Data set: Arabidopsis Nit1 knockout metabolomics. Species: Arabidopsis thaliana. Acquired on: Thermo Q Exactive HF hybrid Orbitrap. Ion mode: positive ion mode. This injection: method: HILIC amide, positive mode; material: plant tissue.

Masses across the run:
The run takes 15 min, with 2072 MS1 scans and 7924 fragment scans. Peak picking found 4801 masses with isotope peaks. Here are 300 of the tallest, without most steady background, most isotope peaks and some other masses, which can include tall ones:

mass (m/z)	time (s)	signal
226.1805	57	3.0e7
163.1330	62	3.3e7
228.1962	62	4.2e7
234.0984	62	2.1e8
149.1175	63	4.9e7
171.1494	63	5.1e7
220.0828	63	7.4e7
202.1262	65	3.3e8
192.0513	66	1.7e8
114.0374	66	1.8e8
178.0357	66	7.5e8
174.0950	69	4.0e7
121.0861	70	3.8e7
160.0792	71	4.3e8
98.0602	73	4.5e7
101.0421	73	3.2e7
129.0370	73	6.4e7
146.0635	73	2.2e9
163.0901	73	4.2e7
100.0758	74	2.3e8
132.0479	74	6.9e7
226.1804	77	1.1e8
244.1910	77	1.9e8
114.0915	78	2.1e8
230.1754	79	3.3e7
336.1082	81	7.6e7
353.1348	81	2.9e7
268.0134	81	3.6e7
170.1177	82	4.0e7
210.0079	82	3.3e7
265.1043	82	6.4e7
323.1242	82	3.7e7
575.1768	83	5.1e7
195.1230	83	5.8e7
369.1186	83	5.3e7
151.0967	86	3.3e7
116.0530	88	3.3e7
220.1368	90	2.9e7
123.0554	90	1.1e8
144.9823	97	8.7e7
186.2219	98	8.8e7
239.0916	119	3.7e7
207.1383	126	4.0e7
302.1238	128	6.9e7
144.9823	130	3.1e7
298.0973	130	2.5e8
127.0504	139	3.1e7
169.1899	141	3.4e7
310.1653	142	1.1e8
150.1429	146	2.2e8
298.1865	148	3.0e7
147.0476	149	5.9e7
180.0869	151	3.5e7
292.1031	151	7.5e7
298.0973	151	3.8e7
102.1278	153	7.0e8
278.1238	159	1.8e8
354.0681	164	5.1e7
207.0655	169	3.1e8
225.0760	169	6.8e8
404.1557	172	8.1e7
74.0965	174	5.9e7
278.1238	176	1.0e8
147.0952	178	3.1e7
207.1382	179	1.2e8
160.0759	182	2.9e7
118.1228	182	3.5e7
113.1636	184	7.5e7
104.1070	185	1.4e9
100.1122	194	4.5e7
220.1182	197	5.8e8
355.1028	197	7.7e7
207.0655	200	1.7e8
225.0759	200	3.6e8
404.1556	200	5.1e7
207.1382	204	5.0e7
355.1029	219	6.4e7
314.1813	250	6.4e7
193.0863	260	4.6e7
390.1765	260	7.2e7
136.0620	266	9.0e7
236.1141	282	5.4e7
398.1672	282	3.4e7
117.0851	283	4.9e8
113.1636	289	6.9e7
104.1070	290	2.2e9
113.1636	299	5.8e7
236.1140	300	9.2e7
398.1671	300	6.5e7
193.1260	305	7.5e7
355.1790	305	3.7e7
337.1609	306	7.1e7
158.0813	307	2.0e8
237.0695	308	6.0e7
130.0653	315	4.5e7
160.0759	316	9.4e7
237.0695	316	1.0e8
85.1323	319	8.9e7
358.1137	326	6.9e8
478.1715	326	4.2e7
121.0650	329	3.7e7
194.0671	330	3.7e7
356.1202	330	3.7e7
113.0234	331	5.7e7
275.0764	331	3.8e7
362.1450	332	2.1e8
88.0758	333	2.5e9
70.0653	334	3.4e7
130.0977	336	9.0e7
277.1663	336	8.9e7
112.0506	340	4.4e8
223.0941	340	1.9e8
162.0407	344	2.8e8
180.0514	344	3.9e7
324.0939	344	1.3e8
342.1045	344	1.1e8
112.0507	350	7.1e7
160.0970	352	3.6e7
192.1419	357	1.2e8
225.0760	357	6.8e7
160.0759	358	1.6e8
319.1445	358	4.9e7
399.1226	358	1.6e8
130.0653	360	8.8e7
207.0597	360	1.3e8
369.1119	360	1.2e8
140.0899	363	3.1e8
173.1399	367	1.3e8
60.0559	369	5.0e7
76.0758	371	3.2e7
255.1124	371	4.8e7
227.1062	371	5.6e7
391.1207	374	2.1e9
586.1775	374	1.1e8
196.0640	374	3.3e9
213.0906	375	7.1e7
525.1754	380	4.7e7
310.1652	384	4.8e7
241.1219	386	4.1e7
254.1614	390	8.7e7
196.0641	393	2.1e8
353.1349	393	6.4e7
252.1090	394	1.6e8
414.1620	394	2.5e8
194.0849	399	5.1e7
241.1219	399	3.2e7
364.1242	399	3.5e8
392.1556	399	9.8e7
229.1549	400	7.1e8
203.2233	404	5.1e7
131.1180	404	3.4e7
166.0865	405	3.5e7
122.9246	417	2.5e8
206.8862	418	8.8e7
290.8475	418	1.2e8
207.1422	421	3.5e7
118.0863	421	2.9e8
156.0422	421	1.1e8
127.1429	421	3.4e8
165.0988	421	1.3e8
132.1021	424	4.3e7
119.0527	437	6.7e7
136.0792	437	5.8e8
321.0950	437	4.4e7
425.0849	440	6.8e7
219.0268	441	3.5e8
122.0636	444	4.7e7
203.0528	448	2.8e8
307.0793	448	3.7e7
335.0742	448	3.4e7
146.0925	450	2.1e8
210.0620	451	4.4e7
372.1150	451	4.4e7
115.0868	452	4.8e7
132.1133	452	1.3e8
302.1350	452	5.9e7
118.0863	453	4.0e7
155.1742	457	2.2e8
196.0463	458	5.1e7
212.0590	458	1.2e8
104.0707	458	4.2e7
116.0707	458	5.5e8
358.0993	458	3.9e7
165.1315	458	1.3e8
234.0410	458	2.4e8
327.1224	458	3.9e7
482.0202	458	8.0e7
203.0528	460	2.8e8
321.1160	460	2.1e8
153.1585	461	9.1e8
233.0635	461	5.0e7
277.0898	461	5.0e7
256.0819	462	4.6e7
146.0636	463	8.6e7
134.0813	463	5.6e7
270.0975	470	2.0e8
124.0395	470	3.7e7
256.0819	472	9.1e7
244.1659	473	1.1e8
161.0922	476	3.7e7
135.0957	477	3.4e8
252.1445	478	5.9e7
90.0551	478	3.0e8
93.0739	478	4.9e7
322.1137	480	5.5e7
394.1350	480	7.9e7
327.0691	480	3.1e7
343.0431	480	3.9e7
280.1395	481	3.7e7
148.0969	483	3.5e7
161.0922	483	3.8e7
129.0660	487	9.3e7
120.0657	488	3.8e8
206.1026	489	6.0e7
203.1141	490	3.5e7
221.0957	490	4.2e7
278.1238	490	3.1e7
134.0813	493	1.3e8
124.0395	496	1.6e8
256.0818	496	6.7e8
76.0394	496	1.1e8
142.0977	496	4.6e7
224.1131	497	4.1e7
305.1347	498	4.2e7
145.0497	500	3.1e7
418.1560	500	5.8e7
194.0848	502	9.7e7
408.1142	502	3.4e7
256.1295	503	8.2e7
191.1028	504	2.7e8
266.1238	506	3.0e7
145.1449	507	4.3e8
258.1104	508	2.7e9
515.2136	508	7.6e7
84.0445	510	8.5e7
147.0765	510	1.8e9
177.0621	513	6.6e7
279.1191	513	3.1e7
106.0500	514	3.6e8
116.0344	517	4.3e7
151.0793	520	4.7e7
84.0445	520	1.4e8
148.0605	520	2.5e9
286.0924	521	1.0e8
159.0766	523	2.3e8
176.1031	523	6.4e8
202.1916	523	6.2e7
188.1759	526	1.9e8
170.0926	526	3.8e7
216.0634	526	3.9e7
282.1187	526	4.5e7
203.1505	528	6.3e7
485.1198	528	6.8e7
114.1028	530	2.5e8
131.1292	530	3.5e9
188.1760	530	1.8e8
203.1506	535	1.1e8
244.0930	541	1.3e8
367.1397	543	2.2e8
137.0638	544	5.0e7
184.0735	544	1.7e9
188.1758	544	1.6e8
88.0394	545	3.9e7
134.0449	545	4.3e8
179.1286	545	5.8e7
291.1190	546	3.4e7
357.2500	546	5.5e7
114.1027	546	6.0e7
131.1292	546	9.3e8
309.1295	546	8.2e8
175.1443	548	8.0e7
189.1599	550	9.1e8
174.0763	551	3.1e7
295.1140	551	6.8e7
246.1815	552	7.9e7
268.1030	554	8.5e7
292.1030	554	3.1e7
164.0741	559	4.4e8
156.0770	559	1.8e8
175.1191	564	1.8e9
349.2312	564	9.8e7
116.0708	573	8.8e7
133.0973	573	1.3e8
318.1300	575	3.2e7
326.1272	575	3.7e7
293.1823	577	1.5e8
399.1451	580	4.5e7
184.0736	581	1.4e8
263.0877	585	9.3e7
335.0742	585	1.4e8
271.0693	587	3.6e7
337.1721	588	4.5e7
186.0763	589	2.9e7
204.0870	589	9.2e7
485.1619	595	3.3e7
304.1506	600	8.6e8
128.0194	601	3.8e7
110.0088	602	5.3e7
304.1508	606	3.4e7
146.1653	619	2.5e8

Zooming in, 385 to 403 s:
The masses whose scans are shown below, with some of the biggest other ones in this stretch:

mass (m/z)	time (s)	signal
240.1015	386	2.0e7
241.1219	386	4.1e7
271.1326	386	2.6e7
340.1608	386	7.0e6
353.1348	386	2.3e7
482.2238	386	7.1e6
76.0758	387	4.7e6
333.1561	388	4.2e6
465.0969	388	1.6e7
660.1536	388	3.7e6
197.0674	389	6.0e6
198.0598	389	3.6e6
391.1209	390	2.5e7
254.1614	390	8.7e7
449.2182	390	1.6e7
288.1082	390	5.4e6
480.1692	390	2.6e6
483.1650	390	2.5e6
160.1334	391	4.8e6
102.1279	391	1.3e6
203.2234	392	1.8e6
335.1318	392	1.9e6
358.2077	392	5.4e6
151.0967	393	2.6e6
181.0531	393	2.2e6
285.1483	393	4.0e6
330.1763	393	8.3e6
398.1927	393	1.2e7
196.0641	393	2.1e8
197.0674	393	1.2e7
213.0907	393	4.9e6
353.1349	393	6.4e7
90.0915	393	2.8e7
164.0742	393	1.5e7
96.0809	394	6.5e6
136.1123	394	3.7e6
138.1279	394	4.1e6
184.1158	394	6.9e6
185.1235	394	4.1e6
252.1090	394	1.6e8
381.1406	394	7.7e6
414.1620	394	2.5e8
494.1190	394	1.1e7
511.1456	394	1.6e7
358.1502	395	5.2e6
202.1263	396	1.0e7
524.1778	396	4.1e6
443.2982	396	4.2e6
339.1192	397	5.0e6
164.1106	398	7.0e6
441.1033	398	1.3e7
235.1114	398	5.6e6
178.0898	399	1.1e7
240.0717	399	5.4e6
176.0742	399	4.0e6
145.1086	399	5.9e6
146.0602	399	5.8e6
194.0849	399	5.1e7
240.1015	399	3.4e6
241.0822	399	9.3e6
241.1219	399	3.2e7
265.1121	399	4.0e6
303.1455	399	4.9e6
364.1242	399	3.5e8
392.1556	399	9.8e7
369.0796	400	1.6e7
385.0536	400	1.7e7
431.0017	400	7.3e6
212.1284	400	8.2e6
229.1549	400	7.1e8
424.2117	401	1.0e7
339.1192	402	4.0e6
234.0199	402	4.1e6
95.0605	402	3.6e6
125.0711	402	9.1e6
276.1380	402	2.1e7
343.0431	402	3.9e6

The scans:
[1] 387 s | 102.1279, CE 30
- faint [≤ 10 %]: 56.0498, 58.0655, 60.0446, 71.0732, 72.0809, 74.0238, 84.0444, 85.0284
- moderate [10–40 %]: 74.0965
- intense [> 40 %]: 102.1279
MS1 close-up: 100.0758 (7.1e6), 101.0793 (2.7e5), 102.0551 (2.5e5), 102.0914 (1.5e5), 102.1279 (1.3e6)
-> C6H16N+; most likely C6H15N as [M+H]+. No structure assigned. Likely class: Organonitrogen compounds.
Annotated peaks:
  102.1279: precursor
  74.0965: C4H12N+
  72.0809: C4H10N+
  58.0655: C3H8N+
Structure candidates for C6H15N [M+H]+, most likely first:
  Triethylamine, CCN(CC)CC: 0.45
  something else: 0.55

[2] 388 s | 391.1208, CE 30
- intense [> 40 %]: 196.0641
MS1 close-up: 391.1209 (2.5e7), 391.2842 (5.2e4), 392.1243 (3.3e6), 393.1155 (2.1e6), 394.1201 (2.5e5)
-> [2M+H]+ of C6H13NO4S, probably MES, O=S(=O)(O)CCN1CCOCC1. Another ion of the same compound would help confirm this.
Annotated peaks:
  196.0641: C6H14NO4S+

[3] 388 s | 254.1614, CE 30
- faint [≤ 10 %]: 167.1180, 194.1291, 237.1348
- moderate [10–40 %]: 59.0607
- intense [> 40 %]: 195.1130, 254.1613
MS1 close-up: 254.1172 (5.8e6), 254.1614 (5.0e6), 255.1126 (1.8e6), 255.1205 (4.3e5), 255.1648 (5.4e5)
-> [M+H]+ of C11H19N5O2; a weak lead is Verpacamide A, NC(N)=NCCCC1NC(=O)C2CCCN2C1=O or something close to it. Likely class: Carboxylic acids and derivatives. The spectrum may be mixed.
Annotated peaks:
  254.1613: precursor
  237.1348: C11H17N4O2+
  195.1130: C10H15N2O2+
  194.1291: C10H16N3O+
  167.1180: C9H15N2O+
  59.0607: C2H7N2+

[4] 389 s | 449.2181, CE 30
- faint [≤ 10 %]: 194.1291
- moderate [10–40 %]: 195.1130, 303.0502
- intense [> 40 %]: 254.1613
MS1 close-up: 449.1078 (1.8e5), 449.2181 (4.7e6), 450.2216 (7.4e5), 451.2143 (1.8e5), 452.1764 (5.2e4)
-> Unknown.

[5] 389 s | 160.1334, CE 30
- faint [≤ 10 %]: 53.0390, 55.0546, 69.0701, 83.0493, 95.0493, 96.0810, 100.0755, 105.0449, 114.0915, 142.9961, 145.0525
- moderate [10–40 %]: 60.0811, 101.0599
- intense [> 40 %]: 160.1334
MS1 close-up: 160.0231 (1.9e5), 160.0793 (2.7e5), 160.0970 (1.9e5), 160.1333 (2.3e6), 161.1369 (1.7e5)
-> Composition C8H18NO2+; not identified further.
Annotated peaks:
  160.1334: precursor
  114.0915: C6H12NO+
  101.0599: C5H9O2+
  100.0755: C5H10NO+
  96.0810: C6H10N+
  83.0493: C5H7O+
  69.0701: C5H9+
  60.0811: C3H10N+
  55.0546: C4H7+
  53.0390: C4H5+

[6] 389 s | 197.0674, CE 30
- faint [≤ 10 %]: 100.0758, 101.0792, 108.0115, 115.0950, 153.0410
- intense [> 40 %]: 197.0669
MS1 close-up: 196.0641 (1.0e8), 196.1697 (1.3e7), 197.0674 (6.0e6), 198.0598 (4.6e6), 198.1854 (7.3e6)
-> Composition C6H14NO4S+; not identified further. What was isolated is the M+1 isotope of that ion.

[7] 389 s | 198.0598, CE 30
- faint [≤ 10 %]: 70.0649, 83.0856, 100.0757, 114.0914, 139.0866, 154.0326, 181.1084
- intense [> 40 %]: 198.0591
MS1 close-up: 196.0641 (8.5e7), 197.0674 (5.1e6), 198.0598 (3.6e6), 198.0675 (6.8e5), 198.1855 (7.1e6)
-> [M+H]+ of C6H12FNO3S, probably 2-morpholin-4-ylethanesulfonyl fluoride, O=S(=O)(F)CCN1CCOCC1. The spectrum may be mixed.
Annotated peaks:
  198.0591: precursor
  154.0326: C4H9FNO2S+
  114.0914: C6H12NO+
  100.0757: C5H10NO+ methylene-morpholinium
  83.0856: C6H11+
  70.0649: C4H8N+
Structure candidates for C6H12FNO3S [M+H]+, most likely first:
  2-morpholin-4-ylethanesulfonyl fluoride, O=S(=O)(F)CCN1CCOCC1: 0.72
  something else: 0.28

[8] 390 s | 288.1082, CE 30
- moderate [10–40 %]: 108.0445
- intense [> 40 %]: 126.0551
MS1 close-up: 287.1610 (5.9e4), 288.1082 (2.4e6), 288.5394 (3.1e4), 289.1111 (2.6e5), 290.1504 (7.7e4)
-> C12H18NO7+; most likely C12H17NO7 as [M+H]+. No structure assigned.
Annotated peaks:
  126.0551: C6H8NO2+
  108.0445: C6H6NO+

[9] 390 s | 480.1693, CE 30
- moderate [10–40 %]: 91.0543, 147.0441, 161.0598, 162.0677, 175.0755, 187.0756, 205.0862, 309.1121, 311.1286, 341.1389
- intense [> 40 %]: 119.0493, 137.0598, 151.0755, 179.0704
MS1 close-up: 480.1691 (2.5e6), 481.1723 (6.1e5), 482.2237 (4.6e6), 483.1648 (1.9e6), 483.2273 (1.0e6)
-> Ion formula probably C23H30NO8S+.
Annotated peaks:
  341.1389: C20H21O5+
  311.1286: C19H19O4+
  309.1121: C19H17O4+
  205.0862: C12H13O3+
  187.0756: C12H11O2+
  179.0704: C10H11O3+
  175.0755: C11H11O2+
  162.0677: C10H10O2+•
  161.0598: C10H9O2+
  151.0755: C9H11O2+
  147.0441: C9H7O2+
  137.0598: C8H9O2+
  119.0493: C8H7O+
  91.0543: C7H7+

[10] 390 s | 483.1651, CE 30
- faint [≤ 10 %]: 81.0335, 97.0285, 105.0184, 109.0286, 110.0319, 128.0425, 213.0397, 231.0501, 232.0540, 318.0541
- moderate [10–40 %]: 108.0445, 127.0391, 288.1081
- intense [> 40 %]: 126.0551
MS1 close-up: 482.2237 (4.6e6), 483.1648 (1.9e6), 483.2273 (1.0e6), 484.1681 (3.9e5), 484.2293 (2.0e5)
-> Fragments with one fitting formula: 127.0391 C6H7O3+, 126.0551 C6H8NO2+, 109.0286 C6H5O2+, 108.0445 C6H6NO+.

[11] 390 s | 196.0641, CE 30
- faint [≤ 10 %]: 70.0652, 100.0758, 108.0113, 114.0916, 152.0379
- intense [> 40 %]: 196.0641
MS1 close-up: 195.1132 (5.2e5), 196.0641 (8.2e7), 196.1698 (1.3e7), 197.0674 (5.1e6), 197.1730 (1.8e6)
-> Neutral formula C6H13NO4S ([M+H]+); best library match MES, SMILES O=S(=O)(O)CCN1CCOCC1. Compound class: Oxazinanes.
Annotated peaks:
  196.0641: precursor
  152.0379: C4H10NO3S+
  114.0916: C6H12NO+
  108.0113: C2H6NO2S+
  100.0758: C5H10NO+ methylene-morpholinium
  70.0652: C4H8N+

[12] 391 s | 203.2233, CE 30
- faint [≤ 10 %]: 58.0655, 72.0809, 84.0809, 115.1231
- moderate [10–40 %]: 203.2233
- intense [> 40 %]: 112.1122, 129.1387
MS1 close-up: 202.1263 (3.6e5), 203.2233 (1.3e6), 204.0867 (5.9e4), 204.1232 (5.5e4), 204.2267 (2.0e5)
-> C10H27N4+; most likely C10H26N4 as [M+H]+. No structure assigned. Likely class: Organonitrogen compounds.
Annotated peaks:
  203.2233: precursor
  129.1387: C7H17N2+
  84.0809: C5H10N+
  72.0809: C4H10N+
  58.0655: C3H8N+

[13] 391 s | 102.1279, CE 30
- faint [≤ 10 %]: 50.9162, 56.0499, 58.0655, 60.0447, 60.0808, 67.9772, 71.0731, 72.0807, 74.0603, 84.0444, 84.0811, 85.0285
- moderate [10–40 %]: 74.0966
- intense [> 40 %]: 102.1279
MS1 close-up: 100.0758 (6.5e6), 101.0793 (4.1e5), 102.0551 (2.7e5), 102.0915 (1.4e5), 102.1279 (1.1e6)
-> Tentatively Triethylamine, CCN(CC)CC (C6H15N, [M+H]+). Likely class: Organonitrogen compounds.
Annotated peaks:
  102.1279: precursor
  74.0966: C4H12N+
  72.0807: C4H10N+
  58.0655: C3H8N+
Structure candidates for C6H15N [M+H]+, most likely first:
  Triethylamine, CCN(CC)CC: 0.52
  something else: 0.48

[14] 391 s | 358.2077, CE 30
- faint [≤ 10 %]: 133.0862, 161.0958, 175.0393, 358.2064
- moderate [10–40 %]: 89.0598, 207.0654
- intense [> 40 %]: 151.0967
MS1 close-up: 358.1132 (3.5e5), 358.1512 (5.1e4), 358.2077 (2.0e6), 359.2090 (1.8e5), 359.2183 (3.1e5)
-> Tentative formulas, best first: C14H32NO9+, score 0.78. Assuming C14H32NO9+: assigned ions: 175.0393 C10H7O3+, 151.0967 C6H15O4+, 89.0598 C4H9O2+.

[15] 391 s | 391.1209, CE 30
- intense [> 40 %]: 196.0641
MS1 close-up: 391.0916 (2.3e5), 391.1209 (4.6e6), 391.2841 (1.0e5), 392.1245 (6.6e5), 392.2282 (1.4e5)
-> [2M+H]+ of C6H13NO4S, probably MES, O=S(=O)(O)CCN1CCOCC1. Another ion of the same compound would help confirm this.
Annotated peaks:
  196.0641: C6H14NO4S+

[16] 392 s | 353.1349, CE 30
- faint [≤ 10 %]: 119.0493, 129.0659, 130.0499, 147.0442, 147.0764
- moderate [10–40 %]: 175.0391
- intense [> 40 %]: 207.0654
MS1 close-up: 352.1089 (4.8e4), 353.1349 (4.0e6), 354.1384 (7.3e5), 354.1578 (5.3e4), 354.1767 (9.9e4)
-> C16H21N2O7+; most likely C16H20N2O7 as [M+H]+. No structure assigned. Likely class: Carboxylic acids and derivatives.
Annotated peaks:
  207.0654: C11H11O4+
  175.0391: C10H7O3+
  147.0442: C9H7O2+
  129.0659: C5H9N2O2+
  119.0493: C8H7O+
Structure candidates for C16H20N2O7 [M+H]+, most likely first:
  COc1cc(C=CC(=O)NC(CCC(N)=O)C(=O)O)cc(OC)c1O (in silico): 0.22
  something else: 0.78

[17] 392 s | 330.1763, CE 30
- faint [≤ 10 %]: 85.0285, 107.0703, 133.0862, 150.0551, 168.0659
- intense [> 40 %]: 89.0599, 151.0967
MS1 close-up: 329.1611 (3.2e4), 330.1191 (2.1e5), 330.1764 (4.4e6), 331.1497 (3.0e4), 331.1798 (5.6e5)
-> Composition C12H28NO9+; not identified further. Likely class: Organooxygen compounds.
Annotated peaks:
  168.0659: C8H10NO3+
  151.0967: C6H15O4+
  150.0551: C8H8NO2+
  133.0862: C6H13O3+
  89.0599: C4H9O2+

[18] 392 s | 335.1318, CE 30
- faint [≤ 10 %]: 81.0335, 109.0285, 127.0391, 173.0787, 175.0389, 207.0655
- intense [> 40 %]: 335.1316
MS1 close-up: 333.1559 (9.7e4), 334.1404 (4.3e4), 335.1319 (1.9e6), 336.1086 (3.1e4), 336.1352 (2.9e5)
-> Ion formula probably C12H24NaO9+. A better scan would help confirm this.
Annotated peaks:
  335.1316: precursor
  207.0655: C11H11O4+
  175.0389: C10H7O3+
  173.0787: C6H14NaO4+
  127.0391: C6H7O3+
  109.0285: C6H5O2+
  81.0335: C5H5O+

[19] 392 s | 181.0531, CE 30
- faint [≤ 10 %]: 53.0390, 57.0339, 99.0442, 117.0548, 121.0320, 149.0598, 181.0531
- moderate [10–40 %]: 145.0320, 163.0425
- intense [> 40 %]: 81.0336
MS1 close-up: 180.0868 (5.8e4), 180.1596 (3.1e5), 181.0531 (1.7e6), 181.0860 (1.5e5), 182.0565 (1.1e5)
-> C6H13O4S+; most likely C6H12O4S as [M+H]+. No structure assigned.
Annotated peaks:
  181.0531: precursor
  163.0425: C6H11O3S+
  145.0320: C6H9O2S+
  121.0320: C4H9O2S+
  117.0548: C5H9O3+
  99.0442: C5H7O2+
  81.0336: C5H5O+
  53.0390: C4H5+
Structure candidates for C6H12O4S [M+H]+, most likely first:
  C[S+]([O-])CCC(O)CC(=O)O (in silico): 0.22
  4-hydroxy-5-methylsulfinylpentanoic acid, CS(=O)CC(O)CCC(=O)O: 0.03
  something else: 0.75

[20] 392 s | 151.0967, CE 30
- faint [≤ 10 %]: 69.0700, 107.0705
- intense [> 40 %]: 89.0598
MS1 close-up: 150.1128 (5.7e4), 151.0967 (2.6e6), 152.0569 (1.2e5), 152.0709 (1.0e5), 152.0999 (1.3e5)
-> Appears at about the same time as scan 17, whose fragments include this mass, so it may be a piece formed before the scan. From this scan alone: [M+H]+ of C6H14O4, probably Triethylene glycol, OCCOCCOCCO. Likely class: Organooxygen compounds.
Annotated peaks:
  107.0705: C4H11O3+
  89.0598: C4H9O2+
Structure candidates for C6H14O4 [M+H]+, most likely first:
  Triethylene glycol, OCCOCCOCCO: 0.79
  something else: 0.21

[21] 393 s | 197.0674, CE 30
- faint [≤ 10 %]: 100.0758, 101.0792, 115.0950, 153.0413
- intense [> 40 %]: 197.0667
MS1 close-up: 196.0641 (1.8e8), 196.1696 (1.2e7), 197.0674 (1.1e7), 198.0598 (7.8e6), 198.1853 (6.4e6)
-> Composition C6H14NO4S+; not identified further. What was isolated is the M+1 isotope of that ion.

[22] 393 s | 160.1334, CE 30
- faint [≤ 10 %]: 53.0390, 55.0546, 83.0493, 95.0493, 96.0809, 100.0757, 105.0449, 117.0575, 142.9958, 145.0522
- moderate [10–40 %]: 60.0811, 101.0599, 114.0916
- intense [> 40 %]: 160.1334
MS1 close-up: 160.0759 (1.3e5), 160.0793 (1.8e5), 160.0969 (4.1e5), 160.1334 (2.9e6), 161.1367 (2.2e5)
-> Composition C8H18NO2+; not identified further.
Annotated peaks:
  160.1334: precursor
  114.0916: C6H12NO+
  101.0599: C5H9O2+
  100.0757: C5H10NO+
  96.0809: C6H10N+
  83.0493: C5H7O+
  60.0811: C3H10N+
  55.0546: C4H7+
  53.0390: C4H5+

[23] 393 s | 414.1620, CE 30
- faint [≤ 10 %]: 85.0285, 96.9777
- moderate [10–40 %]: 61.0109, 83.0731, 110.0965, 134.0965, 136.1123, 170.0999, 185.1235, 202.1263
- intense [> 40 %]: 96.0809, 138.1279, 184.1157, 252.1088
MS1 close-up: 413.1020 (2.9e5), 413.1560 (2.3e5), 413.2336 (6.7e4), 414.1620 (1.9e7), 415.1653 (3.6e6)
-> C16H32NO7S2+; most likely C16H31NO7S2 as [M+H]+. No structure assigned. Likely class: Organooxygen compounds.
Annotated peaks:
  252.1088: C10H22NO2S2+
  202.1263: C10H20NOS+
  184.1157: C10H18NS+
  170.0999: C9H16NS+
  138.1279: C9H16N+
  136.1123: C9H14N+
  134.0965: C9H12N+
  110.0965: C7H12N+
  96.9777: CH5OS2+
  96.0809: C6H10N+
  85.0285: C4H5O2+
  61.0109: C2H5S+
Structure candidates for C16H31NO7S2 [M+H]+, most likely first:
  CS(=O)CCCCCCCCC(=NO)SC1OC(CO)C(O)C(O)C1O: 0.15
  something else: 0.85

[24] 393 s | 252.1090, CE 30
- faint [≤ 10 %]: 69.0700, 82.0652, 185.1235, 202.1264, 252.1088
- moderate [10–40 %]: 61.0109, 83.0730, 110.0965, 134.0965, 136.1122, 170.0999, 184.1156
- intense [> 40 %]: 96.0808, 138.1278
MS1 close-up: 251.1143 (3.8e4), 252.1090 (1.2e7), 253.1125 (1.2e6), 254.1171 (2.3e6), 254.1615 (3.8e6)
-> Comes out with scan 23, which has this ion among its fragments, so it may be a piece broken off in the ion source. Going by this scan only: Ion formula probably C10H22NO2S2+. Another ion of the same compound would help confirm this.
Annotated peaks:
  252.1088: precursor
  202.1264: C10H20NOS+
  184.1156: C10H18NS+
  170.0999: C9H16NS+
  138.1278: C9H16N+
  136.1122: C9H14N+
  134.0965: C9H12N+
  110.0965: C7H12N+
  96.0808: C6H10N+
  82.0652: C5H8N+
  69.0700: C5H9+
  61.0109: C2H5S+

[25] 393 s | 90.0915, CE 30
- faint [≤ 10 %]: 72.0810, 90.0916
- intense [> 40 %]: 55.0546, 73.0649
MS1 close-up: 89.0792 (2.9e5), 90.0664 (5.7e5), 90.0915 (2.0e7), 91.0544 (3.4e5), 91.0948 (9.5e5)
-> Composition C4H12NO+; not identified further.
Annotated peaks:
  90.0916: precursor
  73.0649: C4H9O+
  72.0810: C4H10N+
  55.0546: C4H7+
Structure candidates for C4H11NO [M+H]+, most likely first:
  4-Amino-1-butanol, NCCCCO: 0.12
  something else: 0.88

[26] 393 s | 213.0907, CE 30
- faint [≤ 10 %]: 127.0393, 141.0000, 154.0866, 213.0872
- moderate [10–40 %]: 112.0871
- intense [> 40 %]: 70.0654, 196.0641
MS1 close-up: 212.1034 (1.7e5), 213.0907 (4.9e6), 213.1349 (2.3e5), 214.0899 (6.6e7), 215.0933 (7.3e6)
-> Elutes with scan 11, and the two masses fit one molecule, C6H13NO4S, as [M+H]+ there and [M+NH4]+ here. The ion is then C6H17N2O4S+.
Annotated peaks:
  196.0641: C6H14NO4S+
  70.0654: C4H8N+
Structure candidates, most likely first:
  MES, O=S(=O)(O)CCN1CCOCC1 as [M+NH4]+: 0.26
  NCCC(O)CNCCS(=O)(=O)O as [M+H]+ (in silico): 0.03
  NCCCNCC(O)CS(=O)(=O)O as [M+H]+ (in silico): 0.03
  something else: 0.68

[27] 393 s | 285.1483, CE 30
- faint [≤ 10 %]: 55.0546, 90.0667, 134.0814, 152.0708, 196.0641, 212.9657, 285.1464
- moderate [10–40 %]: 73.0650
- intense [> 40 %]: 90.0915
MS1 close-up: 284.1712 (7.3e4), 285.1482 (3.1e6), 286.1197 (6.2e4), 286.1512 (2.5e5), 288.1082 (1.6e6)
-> Tentative formulas, best first: C10H25N2O5S+, score 0.21. Fragments with one fitting formula: 134.0814 C5H12NO3+, 90.0915 C4H12NO+, 73.0650 C4H9O+.

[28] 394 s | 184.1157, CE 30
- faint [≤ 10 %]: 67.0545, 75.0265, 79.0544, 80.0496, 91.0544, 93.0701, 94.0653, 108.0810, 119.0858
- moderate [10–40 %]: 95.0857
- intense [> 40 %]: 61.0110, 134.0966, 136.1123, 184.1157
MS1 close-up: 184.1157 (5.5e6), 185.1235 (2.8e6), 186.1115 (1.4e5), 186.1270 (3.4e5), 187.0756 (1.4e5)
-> Appears at about the same time as scan 23, which has this ion among its fragments, so it may be a piece formed before the scan. Going by this scan only: Composition C10H18NS+; not identified further.
Annotated peaks:
  184.1157: precursor
  136.1123: C9H14N+
  134.0966: C9H12N+
  119.0858: C9H11+
  108.0810: C7H10N+
  95.0857: C7H11+
  94.0653: C6H8N+
  93.0701: C7H9+
  91.0544: C7H7+
  61.0110: C2H5S+

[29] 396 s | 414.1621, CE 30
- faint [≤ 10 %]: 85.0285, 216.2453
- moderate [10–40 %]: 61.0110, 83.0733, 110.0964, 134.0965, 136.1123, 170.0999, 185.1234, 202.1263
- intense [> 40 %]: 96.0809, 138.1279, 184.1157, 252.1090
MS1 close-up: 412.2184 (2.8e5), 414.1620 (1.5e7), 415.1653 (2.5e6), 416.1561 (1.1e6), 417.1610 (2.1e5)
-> C16H32NO7S2+; most likely C16H31NO7S2 as [M+H]+. No structure assigned. Likely class: Organooxygen compounds.
Annotated peaks:
  252.1090: C10H22NO2S2+
  202.1263: C10H20NOS+
  184.1157: C10H18NS+
  170.0999: C9H16NS+
  138.1279: C9H16N+
  136.1123: C9H14N+
  134.0965: C9H12N+
  110.0964: C7H12N+
  96.0809: C6H10N+
  85.0285: C4H5O2+
  61.0110: C2H5S+
Structure candidates for C16H31NO7S2 [M+H]+, most likely first:
  CS(=O)CCCCCCCCC(=NO)SC1OC(CO)C(O)C(O)C1O: 0.15
  something else: 0.85

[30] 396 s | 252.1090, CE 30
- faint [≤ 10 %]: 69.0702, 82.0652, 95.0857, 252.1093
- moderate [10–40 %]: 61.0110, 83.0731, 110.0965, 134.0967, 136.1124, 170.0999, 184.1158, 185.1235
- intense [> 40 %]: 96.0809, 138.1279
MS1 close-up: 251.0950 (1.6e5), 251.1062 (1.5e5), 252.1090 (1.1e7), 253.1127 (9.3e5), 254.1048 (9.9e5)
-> Appears at about the same time as scan 23, which has this ion among its fragments, so it may be a piece broken off in the ion source. Going by this scan only: Ion formula probably C10H22NO2S2+. Another ion of the same compound would help confirm this.
Annotated peaks:
  252.1093: precursor
  184.1158: C10H18NS+
  170.0999: C9H16NS+
  138.1279: C9H16N+
  136.1124: C9H14N+
  134.0967: C9H12N+
  110.0965: C7H12N+
  96.0809: C6H10N+
  95.0857: C7H11+
  82.0652: C5H8N+
  69.0702: C5H9+
  61.0110: C2H5S+

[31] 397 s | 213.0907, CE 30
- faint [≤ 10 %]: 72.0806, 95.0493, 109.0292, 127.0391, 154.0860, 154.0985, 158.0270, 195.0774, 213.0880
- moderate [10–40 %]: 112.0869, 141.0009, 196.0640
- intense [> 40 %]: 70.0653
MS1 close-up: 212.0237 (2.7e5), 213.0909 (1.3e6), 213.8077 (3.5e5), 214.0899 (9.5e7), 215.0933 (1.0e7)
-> Comes out with scan 11, and together they fit one molecule, C6H13NO4S, as [M+H]+ there and [M+NH4]+ here. The ion is then C6H17N2O4S+.
Annotated peaks:
  196.0640: C6H14NO4S+
  109.0292: C6H5O2+
  70.0653: C4H8N+
Structure candidates, most likely first:
  MES, O=S(=O)(O)CCN1CCOCC1 as [M+NH4]+: 0.26
  NCCC(O)CNCCS(=O)(=O)O as [M+H]+ (in silico): 0.03
  NCCCNCC(O)CS(=O)(=O)O as [M+H]+ (in silico): 0.03
  something else: 0.68

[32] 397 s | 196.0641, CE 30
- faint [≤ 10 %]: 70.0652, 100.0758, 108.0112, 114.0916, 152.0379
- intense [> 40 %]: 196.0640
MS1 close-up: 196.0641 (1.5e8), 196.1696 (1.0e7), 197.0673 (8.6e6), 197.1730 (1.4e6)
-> [M+H]+ of MES (C6H13NO4S); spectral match. O=S(=O)(O)CCN1CCOCC1. Compound class: Oxazinanes.
Annotated peaks:
  196.0640: precursor
  152.0379: C4H10NO3S+
  114.0916: C6H12NO+
  108.0112: C2H6NO2S+
  100.0758: C5H10NO+ methylene-morpholinium
  70.0652: C4H8N+

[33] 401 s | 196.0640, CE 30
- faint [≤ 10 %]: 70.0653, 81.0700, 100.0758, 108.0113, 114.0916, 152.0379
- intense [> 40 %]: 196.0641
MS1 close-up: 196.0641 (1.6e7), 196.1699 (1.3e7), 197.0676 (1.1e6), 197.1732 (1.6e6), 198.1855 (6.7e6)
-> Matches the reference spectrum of MES. Formula C6H13NO4S, ion [M+H]+, structure O=S(=O)(O)CCN1CCOCC1. Class: Organoheterocyclic compounds / Oxazinanes.
Annotated peaks:
  196.0641: precursor
  152.0379: C4H10NO3S+
  114.0916: C6H12NO+
  108.0113: C2H6NO2S+
  100.0758: C5H10NO+ methylene-morpholinium
  70.0653: C4H8N+

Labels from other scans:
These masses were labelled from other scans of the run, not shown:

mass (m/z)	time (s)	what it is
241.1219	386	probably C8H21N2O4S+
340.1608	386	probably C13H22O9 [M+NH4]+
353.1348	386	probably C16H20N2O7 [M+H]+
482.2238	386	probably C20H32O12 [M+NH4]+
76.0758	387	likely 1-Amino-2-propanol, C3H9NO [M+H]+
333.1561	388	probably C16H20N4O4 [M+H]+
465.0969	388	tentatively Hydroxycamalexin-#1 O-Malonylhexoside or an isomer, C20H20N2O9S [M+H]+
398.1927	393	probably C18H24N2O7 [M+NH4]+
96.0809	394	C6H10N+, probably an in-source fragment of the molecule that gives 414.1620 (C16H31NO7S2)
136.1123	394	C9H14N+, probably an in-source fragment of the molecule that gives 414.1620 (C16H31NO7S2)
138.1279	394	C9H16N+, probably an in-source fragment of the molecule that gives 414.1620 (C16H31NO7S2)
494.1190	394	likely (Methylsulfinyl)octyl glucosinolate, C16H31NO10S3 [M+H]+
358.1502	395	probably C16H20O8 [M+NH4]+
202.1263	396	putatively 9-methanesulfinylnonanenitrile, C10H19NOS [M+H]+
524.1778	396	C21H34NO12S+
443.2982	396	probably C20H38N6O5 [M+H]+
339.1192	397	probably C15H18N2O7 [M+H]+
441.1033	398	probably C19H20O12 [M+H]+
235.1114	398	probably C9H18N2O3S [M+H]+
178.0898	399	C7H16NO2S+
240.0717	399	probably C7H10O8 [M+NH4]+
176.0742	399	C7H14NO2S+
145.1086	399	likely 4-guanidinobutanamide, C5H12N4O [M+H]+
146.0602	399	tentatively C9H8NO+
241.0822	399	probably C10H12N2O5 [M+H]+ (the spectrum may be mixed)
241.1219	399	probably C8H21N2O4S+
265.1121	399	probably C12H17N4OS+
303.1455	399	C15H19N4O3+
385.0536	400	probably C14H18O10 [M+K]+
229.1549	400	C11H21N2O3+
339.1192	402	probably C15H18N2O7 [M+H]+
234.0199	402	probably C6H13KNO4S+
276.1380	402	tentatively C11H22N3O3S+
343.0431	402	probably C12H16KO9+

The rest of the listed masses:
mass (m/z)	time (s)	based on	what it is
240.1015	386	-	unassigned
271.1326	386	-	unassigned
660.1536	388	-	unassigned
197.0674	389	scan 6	perhaps an isotope peak of C6H14NO4S+
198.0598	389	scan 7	likely 2-morpholin-4-ylethanesulfonyl fluoride, C6H12FNO3S [M+H]+ (the spectrum may be mixed)
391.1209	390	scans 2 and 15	likely MES, C6H13NO4S [2M+H]+, usually a lab contaminant
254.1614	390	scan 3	tentatively Verpacamide A or an isomer, C11H19N5O2 [M+H]+ (the spectrum may be mixed)
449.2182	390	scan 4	unassigned
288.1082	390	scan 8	probably C12H17NO7 [M+H]+
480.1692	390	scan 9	tentatively C23H30NO8S+
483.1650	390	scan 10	unassigned
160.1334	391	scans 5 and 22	C8H18NO2+
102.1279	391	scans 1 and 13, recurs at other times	tentatively Triethylamine, C6H15N [M+H]+, usually a lab contaminant (perhaps background, or a peak's tail)
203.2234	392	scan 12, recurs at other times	probably C10H26N4 [M+H]+ (perhaps background, or a peak's tail)
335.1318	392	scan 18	tentatively C12H24NaO9+
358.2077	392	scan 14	unassigned
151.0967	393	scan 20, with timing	likely Triethylene glycol, C6H14O4 [M+H]+, usually a lab contaminant, though it may just be an in-source fragment of the molecule that gives 330.1763 (C12H28NO9+)
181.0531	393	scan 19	probably C6H12O4S [M+H]+
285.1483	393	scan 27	unassigned
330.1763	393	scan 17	C12H28NO9+
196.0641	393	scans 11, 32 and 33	putatively MES, C6H13NO4S [M+H]+, usually a lab contaminant
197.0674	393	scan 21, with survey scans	probably an isotope peak of 196.0641
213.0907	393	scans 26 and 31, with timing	probably [M+NH4]+ of the molecule that gives 196.0641 (putatively MES), usually a lab contaminant
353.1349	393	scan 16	probably C16H20N2O7 [M+H]+
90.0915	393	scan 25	C4H12NO+
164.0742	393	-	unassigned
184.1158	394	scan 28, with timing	C10H18NS+, probably an in-source fragment of the molecule that gives 414.1620 (C16H31NO7S2)
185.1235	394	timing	probably an in-source fragment of the molecule that gives 414.1620 (C16H31NO7S2)
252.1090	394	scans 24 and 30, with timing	C10H22NO2S2+, probably an in-source fragment of the molecule that gives 414.1620 (C16H31NO7S2)
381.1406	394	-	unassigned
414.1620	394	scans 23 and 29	probably C16H31NO7S2 [M+H]+
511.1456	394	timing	probably [M+NH4]+ of the molecule that gives 494.1190 (likely (Methylsulfinyl)octyl glucosinolate)
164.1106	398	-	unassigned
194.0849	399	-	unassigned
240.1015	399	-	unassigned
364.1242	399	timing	probably [M+NH4]+ of the molecule that gives 385.0536 (C14H18O10)
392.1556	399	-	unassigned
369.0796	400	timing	probably [M+Na]+ of the molecule that gives 385.0536 (C14H18O10)
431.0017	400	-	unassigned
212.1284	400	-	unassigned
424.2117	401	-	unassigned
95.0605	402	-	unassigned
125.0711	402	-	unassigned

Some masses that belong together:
- At 393 s, 2 masses probably come from one molecule, putatively MES (C6H13NO4S), usually a lab contaminant: 196.0641 [M+H]+ and 213.0907 [M+NH4]+.
- At 394 s, 2 masses probably come from one molecule, likely (Methylsulfinyl)octyl glucosinolate (C16H31NO10S3): 494.1190 [M+H]+ and 511.1456 [M+NH4]+.
- At 394 s, 7 masses probably come from one molecule, C16H31NO7S2: 414.1620 [M+H]+, 96.0809 fragment, 136.1123 fragment, 138.1279 fragment, 184.1158 fragment, 185.1235 fragment and 252.1090 fragment.
- At 400 s, 3 masses probably come from one molecule, C14H18O10: 385.0536 [M+K]+, 369.0796 [M+Na]+ and 364.1242 [M+NH4]+.